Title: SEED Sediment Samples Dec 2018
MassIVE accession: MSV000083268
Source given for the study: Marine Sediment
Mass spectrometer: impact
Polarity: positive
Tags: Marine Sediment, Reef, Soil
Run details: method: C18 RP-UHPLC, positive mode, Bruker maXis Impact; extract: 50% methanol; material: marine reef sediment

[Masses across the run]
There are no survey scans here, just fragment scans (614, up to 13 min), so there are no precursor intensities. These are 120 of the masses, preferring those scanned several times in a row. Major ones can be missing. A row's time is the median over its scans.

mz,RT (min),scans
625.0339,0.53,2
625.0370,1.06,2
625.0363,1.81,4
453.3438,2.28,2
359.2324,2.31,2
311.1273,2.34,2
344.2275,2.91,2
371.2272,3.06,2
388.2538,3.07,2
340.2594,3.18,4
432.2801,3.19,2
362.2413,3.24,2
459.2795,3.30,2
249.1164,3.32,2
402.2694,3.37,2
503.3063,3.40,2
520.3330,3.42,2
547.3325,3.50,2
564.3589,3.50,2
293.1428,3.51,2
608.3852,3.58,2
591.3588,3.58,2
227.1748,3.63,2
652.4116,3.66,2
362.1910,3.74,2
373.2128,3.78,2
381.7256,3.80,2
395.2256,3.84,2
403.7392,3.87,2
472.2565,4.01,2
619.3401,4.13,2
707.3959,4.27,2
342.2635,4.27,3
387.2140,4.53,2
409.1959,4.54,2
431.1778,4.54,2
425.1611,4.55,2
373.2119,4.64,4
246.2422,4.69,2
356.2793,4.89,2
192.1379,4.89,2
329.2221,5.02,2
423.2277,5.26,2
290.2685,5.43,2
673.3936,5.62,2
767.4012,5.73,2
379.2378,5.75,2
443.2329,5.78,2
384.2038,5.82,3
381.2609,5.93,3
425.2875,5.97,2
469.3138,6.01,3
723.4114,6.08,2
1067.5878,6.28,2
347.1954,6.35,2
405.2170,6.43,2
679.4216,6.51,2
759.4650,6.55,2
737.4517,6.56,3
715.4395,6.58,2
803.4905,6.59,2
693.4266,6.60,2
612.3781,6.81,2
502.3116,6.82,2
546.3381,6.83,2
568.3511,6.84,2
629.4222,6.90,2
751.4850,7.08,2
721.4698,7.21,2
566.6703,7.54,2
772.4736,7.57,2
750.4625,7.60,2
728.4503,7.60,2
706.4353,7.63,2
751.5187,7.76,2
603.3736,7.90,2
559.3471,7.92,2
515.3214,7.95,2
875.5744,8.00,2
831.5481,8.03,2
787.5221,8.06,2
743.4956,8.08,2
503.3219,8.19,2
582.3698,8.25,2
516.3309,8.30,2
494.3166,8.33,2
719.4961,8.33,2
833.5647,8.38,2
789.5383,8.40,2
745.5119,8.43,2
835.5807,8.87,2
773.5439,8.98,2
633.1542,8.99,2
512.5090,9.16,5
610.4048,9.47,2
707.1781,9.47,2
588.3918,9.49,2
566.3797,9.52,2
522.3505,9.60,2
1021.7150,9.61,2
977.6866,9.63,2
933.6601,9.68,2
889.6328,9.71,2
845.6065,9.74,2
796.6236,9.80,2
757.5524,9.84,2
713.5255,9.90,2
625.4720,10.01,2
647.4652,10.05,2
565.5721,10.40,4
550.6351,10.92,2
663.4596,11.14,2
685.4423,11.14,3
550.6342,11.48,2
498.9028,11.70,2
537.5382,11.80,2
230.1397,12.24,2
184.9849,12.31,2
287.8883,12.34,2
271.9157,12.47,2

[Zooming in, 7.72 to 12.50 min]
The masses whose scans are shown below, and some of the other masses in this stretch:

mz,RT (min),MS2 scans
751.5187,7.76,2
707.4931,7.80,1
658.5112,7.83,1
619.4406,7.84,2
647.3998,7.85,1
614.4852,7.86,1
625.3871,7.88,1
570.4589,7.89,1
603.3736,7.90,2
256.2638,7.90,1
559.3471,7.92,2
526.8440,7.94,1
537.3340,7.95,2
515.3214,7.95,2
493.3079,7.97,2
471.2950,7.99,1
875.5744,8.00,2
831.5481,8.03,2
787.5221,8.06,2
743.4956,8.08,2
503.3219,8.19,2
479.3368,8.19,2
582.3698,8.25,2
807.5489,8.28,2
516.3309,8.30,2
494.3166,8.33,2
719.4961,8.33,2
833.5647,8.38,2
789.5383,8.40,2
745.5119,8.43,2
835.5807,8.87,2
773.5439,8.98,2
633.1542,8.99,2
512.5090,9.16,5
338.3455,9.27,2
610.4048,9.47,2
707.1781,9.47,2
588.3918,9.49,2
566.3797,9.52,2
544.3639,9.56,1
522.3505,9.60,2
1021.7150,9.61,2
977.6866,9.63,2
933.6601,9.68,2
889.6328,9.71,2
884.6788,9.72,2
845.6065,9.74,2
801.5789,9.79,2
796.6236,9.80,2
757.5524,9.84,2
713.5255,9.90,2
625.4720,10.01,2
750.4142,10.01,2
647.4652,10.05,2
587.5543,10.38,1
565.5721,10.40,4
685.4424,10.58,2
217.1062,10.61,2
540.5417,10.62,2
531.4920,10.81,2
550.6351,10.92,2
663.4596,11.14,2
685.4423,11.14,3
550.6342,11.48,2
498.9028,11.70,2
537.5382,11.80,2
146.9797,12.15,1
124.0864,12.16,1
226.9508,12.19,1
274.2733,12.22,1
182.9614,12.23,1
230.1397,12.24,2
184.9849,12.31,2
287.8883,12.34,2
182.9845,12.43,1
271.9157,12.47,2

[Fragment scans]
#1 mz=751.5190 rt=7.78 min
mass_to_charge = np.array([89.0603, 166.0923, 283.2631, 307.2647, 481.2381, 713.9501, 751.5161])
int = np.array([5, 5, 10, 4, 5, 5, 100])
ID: Best ion formula, uncertain: C37H76NaO13+. Another ion of the same compound would help confirm this.

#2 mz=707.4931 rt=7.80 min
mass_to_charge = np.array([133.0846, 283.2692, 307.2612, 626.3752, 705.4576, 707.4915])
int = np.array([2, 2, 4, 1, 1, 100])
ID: C35H72NaO12+; most likely C35H72O12 as [M+Na]+. No structure assigned. Another ion of the same compound would help confirm this. Estimated probability 0.82.

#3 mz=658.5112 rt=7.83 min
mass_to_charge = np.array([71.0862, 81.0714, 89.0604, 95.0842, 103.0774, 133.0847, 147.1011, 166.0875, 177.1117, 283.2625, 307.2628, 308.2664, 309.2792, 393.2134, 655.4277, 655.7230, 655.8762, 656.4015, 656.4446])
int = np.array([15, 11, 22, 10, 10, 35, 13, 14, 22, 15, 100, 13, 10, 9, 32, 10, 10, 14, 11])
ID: Best ion formula, uncertain: C33H72NO11+. Estimated probability 0.52.
Chance of each structure for C33H68O11 [M+NH4]+: C13-Alcohol-10-ethoxylate, CCCCCCCCCCCCCOCCOCCOCCOCCOCCOCCOCCOCCOCCOCCO, p=0.13; other, p=0.87

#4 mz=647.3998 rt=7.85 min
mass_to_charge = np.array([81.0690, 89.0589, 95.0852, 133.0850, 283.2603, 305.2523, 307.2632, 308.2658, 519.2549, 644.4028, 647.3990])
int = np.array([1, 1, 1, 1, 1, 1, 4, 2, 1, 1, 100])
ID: Fragments with one fitting formula: 95.0852 C7H11+, 89.0589 C4H9O2+, 81.0690 C6H9+. Often a marker: 89.0589 (polyethylene glycol unit); isomers are possible. Formula: undetermined. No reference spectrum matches.

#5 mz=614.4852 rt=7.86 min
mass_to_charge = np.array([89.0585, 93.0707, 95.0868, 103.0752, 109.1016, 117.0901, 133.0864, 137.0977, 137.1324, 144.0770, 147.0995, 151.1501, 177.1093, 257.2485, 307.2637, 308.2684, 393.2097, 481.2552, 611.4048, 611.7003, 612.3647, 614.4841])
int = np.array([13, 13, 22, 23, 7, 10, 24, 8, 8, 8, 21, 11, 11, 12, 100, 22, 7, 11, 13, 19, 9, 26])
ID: Fragments with one fitting formula: 137.1324 C10H17+, 103.0752 C5H11O2+. Formula: undetermined. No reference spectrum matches.

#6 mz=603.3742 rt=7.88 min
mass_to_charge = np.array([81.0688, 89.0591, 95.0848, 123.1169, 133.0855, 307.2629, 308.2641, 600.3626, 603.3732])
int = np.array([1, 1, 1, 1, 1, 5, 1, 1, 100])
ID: Fragments with one fitting formula: 123.1169 C9H15+, 95.0848 C7H11+, 89.0591 C4H9O2+. Formula: undetermined. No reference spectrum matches.

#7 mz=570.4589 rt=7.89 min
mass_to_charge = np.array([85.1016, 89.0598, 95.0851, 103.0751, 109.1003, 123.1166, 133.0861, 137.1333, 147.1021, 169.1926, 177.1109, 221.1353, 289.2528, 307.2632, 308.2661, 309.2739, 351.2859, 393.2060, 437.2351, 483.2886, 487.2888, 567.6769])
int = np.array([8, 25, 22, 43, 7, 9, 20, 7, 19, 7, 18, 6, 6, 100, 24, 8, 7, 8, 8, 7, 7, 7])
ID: Fragments with one fitting formula: 123.1166 C9H15+, 109.1003 C8H13+, 103.0751 C5H11O2+, 95.0851 C7H11+, 89.0598 C4H9O2+. Often a marker: 89.0598 (polyethylene glycol unit); isomers are possible. Formula: undetermined. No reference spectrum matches.

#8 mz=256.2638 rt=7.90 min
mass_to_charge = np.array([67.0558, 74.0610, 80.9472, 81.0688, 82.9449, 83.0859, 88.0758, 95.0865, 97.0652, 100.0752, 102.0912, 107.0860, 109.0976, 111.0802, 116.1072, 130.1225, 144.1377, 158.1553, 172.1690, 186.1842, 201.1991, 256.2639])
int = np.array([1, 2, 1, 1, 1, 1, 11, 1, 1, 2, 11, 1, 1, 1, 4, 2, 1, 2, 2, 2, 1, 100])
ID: Assigned product ions: 116.1072 C6H14NO+, 102.0912 C5H12NO+, 88.0758 C4H10NO+. C16H34NO+; most likely C16H33NO as [M+H]+. No structure assigned. Estimated probability 0.91. Likely class: Fatty Acyls.
Chance of each structure for C16H33NO [M+H]+: Palmitamide, CCCCCCCCCCCCCCCC(N)=O, p=0.10; N,N-dimethyltetradecanamide, CCCCCCCCCCCCCC(=O)N(C)C, p=0.05; N-methylpentadecanamide, CCCCCCCCCCCCCCC(=O)NC, p=0.04; other, p=0.81

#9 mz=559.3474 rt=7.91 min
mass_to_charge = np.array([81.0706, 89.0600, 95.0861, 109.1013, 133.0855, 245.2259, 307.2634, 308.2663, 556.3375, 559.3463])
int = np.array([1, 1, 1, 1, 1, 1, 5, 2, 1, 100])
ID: Fragments with one fitting formula: 109.1013 C8H13+, 89.0600 C4H9O2+. Often a marker: 89.0600 (polyethylene glycol unit); isomers are possible. Formula: undetermined. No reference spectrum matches.

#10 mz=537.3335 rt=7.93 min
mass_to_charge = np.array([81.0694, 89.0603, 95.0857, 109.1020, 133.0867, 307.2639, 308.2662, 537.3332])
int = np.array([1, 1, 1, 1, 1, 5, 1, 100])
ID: Fragments with one fitting formula: 95.0857 C7H11+, 81.0694 C6H9+. Formula: undetermined. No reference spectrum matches.

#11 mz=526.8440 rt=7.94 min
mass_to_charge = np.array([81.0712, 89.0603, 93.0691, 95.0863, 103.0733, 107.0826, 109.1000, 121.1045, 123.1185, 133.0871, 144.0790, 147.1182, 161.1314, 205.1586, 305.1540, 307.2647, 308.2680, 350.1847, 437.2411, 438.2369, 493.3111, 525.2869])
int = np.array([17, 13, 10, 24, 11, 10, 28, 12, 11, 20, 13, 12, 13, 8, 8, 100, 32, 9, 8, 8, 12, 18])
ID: Fragments with one fitting formula: 161.1314 C12H17+, 93.0691 C7H9+. Formula: undetermined. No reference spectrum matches.

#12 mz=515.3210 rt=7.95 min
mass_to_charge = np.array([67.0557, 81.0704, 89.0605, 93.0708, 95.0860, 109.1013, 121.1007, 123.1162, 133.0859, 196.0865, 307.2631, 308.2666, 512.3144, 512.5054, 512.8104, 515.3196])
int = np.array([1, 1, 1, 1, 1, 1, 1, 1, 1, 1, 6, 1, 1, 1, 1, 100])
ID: Fragments with one fitting formula: 123.1162 C9H15+, 121.1007 C9H13+, 109.1013 C8H13+. Formula: undetermined. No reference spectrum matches.

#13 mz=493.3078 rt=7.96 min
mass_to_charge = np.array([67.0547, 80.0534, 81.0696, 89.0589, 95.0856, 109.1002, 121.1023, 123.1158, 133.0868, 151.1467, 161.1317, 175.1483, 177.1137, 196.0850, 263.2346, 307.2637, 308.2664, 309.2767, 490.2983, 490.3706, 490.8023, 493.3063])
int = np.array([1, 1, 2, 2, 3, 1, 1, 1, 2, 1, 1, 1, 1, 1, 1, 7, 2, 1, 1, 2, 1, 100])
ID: Best ion formula, uncertain: C30H41N2O4+. A better scan would help confirm this.

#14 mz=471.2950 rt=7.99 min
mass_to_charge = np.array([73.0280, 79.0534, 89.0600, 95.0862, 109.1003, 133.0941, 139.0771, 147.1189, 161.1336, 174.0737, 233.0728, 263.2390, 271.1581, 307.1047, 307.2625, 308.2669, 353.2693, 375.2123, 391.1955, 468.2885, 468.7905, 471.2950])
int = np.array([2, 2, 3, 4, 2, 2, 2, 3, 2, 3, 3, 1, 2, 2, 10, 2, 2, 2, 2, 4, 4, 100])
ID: Best ion formula, uncertain: C25H43O8+. A better scan would help confirm this.

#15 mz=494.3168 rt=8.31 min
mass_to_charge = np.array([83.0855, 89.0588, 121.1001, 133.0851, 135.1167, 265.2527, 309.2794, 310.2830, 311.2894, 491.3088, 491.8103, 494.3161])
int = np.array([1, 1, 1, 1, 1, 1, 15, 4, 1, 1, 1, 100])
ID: Fragments with one fitting formula: 135.1167 C10H15+. Formula: undetermined. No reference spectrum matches.

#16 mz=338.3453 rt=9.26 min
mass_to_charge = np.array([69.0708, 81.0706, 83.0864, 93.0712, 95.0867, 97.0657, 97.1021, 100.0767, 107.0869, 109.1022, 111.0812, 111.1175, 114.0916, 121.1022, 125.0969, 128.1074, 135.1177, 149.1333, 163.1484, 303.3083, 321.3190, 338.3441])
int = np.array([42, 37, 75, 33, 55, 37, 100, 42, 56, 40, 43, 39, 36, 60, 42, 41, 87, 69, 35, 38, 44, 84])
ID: Neutral losses: H2O + NH3 to 303.3083. Formula: undetermined. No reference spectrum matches.

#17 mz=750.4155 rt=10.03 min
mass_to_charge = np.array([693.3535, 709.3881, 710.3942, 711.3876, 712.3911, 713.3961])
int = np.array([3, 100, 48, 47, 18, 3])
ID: Ranked ion formulas (unconfirmed): C50H56NO5+, score 0.40. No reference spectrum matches.

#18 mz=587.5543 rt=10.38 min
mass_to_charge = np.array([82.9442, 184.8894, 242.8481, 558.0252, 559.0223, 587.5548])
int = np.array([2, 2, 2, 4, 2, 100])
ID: Likely inorganic or metal-containing ion. Estimated probability 0.80.

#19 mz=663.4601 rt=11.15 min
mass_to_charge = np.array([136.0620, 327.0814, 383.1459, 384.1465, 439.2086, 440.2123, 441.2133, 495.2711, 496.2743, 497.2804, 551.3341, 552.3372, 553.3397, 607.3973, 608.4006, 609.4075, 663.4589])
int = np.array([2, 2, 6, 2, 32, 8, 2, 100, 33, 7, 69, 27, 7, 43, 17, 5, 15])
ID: Ranked ion formulas (unconfirmed): C35H68O9P+, score 0.67. Top candidate: [M+H]+ of C35H67O9P. Assuming C35H68O9P+: fragments: 607.3973 C31H60O9P+, 551.3341 C27H52O9P+, 495.2711 C23H44O9P+. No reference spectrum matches.

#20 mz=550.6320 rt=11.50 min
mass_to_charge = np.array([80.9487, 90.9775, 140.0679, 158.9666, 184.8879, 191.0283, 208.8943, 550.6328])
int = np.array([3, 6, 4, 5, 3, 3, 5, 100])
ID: Likely inorganic or metal-containing ion. Estimated probability 0.65.

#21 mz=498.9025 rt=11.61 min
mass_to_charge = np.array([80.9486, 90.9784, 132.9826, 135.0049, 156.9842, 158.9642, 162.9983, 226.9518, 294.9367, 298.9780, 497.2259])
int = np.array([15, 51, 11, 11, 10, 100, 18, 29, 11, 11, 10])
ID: Likely salt cluster ion. Estimated probability 0.96.

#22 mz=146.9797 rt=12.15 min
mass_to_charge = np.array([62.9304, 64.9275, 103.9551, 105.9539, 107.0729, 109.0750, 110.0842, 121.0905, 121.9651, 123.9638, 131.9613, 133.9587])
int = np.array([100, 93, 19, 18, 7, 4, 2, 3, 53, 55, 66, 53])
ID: Likely inorganic or metal-containing ion. Estimated probability 0.80.

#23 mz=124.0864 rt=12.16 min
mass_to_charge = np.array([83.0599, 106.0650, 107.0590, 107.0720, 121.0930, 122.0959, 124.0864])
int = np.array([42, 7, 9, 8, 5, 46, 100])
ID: Neutral losses: NH3 to 107.0590. Best ion formula, uncertain: C6H10N3+.

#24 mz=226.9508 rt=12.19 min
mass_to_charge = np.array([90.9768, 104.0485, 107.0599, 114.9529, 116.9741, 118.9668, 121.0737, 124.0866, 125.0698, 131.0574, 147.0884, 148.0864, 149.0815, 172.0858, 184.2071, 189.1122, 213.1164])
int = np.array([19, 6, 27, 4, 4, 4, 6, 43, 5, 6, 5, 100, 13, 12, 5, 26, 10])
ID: Likely salt cluster ion. A better scan would help confirm this. Estimated probability 0.95.

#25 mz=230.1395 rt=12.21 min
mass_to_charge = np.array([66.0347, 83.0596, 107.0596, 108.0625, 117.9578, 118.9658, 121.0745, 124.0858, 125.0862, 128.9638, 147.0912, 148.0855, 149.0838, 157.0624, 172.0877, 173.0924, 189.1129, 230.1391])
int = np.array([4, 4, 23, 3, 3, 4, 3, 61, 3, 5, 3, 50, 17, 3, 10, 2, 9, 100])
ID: Fragments with one fitting formula: 107.0596 C6H7N2+, 83.0596 C4H7N2+. Formula: undetermined. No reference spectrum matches.

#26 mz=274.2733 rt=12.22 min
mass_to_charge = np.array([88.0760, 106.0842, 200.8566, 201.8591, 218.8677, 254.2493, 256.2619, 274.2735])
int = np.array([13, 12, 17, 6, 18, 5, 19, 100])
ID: Neutral losses: H2O to 256.2619. Composition C16H36NO2+; not identified further.

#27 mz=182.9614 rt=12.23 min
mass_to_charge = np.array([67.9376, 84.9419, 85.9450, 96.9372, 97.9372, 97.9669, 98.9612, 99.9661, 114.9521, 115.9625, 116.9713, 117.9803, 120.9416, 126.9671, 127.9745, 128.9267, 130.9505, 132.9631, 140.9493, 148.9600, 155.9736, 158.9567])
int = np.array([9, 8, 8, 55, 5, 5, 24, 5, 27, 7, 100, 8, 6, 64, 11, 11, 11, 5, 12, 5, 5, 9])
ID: Likely inorganic or metal-containing ion. Estimated probability 0.80.

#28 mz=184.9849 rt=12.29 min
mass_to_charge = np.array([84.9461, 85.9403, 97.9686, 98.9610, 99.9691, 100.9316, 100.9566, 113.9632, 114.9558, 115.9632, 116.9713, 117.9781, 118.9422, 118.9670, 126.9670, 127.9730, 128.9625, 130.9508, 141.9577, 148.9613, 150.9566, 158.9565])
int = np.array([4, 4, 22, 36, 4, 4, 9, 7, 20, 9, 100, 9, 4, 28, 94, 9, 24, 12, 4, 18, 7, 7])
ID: Likely inorganic or metal-containing ion. Estimated probability 0.80.

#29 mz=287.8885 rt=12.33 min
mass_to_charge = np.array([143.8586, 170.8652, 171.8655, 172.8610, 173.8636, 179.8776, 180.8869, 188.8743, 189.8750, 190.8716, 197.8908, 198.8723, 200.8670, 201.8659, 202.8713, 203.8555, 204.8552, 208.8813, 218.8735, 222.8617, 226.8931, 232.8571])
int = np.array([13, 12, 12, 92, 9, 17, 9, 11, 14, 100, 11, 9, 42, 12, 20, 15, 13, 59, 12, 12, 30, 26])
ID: Likely inorganic or metal-containing ion. Estimated probability 0.80.

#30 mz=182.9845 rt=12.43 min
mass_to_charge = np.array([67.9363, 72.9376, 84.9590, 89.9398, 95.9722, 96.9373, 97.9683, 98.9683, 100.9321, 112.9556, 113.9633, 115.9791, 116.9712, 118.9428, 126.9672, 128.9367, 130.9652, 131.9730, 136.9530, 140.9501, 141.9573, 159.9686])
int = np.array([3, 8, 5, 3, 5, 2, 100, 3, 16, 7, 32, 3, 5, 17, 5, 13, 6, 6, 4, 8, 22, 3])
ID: Likely inorganic or metal-containing ion. Estimated probability 0.80.

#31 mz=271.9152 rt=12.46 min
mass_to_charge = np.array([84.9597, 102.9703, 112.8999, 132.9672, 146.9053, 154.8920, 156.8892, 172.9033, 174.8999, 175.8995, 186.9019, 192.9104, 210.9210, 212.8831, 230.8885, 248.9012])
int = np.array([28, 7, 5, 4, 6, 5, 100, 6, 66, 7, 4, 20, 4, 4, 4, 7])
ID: Likely inorganic or metal-containing ion. Estimated probability 0.80.

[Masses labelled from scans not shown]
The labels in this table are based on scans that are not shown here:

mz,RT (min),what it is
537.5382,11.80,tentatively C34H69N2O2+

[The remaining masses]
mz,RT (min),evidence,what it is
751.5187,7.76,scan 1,tentatively C37H76NaO13+
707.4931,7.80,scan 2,probably C35H72O12 [M+Na]+
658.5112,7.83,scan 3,tentatively C33H72NO11+
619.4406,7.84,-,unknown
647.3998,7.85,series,"probably a PEG-type polymer or detergent, in a series with steps of C2H4O"
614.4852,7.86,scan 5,unknown
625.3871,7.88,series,"probably a PEG-type polymer or detergent, in a series with steps of C2H4O"
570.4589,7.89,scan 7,unknown
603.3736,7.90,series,"probably a PEG-type polymer or detergent, in a series with steps of C2H4O"
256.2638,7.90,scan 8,probably C16H33NO [M+H]+
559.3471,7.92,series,"probably a PEG-type polymer or detergent, in a series with steps of C2H4O"
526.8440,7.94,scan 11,unknown
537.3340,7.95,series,"probably a PEG-type polymer or detergent, in a series with steps of C2H4O"
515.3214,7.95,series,"probably a PEG-type polymer or detergent, in a series with steps of C2H4O"
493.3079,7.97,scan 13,tentatively C30H41N2O4+
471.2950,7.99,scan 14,"tentatively C25H43O8+, in a PEG-type series, so probably a contaminant"
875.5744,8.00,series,"probably a PEG-type polymer or detergent, in a series with steps of C2H4O"
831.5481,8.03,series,"probably a PEG-type polymer or detergent, in a series with steps of C2H4O"
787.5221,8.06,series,"probably a PEG-type polymer or detergent, in a series with steps of C2H4O"
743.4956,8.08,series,"probably a PEG-type polymer or detergent, in a series with steps of C2H4O"
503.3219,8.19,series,"probably a PEG-type polymer or detergent, in a series with steps of C2H4O"
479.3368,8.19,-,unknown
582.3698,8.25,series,"probably a PEG-type polymer or detergent, in a series with steps of C2H4O"
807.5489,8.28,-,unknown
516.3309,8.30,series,"probably a PEG-type polymer or detergent, in a series with steps of C2H4O"
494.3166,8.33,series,"probably a PEG-type polymer or detergent, in a series with steps of C2H4O"
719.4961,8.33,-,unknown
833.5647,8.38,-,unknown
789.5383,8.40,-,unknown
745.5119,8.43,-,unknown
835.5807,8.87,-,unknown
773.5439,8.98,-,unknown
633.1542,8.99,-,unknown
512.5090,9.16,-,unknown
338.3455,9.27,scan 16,unknown
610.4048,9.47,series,"probably a PEG-type polymer or detergent, in a series with steps of C2H4O"
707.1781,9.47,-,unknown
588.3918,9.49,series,"probably a PEG-type polymer or detergent, in a series with steps of C2H4O"
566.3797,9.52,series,"probably a PEG-type polymer or detergent, in a series with steps of C2H4O"
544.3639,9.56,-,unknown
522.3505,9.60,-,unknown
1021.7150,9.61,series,"probably a PEG-type polymer or detergent, in a series with steps of C2H4O"
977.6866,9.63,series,"probably a PEG-type polymer or detergent, in a series with steps of C2H4O"
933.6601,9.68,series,"probably a PEG-type polymer or detergent, in a series with steps of C2H4O"
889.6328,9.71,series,"probably a PEG-type polymer or detergent, in a series with steps of C2H4O"
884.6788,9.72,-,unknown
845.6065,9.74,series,"probably a PEG-type polymer or detergent, in a series with steps of C2H4O"
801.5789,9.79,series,"probably a PEG-type polymer or detergent, in a series with steps of C2H4O"
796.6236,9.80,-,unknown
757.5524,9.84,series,"probably a PEG-type polymer or detergent, in a series with steps of C2H4O"
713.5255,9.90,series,"probably a PEG-type polymer or detergent, in a series with steps of C2H4O"
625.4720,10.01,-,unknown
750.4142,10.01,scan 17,unknown
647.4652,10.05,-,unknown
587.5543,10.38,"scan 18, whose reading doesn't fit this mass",unknown
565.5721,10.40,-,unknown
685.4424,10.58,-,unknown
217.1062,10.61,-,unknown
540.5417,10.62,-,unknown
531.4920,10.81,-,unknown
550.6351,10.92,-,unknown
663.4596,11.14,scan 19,unknown
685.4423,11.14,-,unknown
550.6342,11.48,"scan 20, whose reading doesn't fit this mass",unknown
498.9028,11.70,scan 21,probably a salt cluster ion
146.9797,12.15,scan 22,probably an inorganic or metal-containing ion
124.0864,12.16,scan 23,tentatively C6H10N3+
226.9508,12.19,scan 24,probably a salt cluster ion
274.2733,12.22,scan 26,probably C16H36NO2+
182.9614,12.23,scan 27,probably an inorganic or metal-containing ion
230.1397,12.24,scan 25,unknown
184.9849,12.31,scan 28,probably an inorganic or metal-containing ion
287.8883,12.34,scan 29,probably an inorganic or metal-containing ion
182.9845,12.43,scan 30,probably an inorganic or metal-containing ion
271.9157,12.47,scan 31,probably an inorganic or metal-containing ion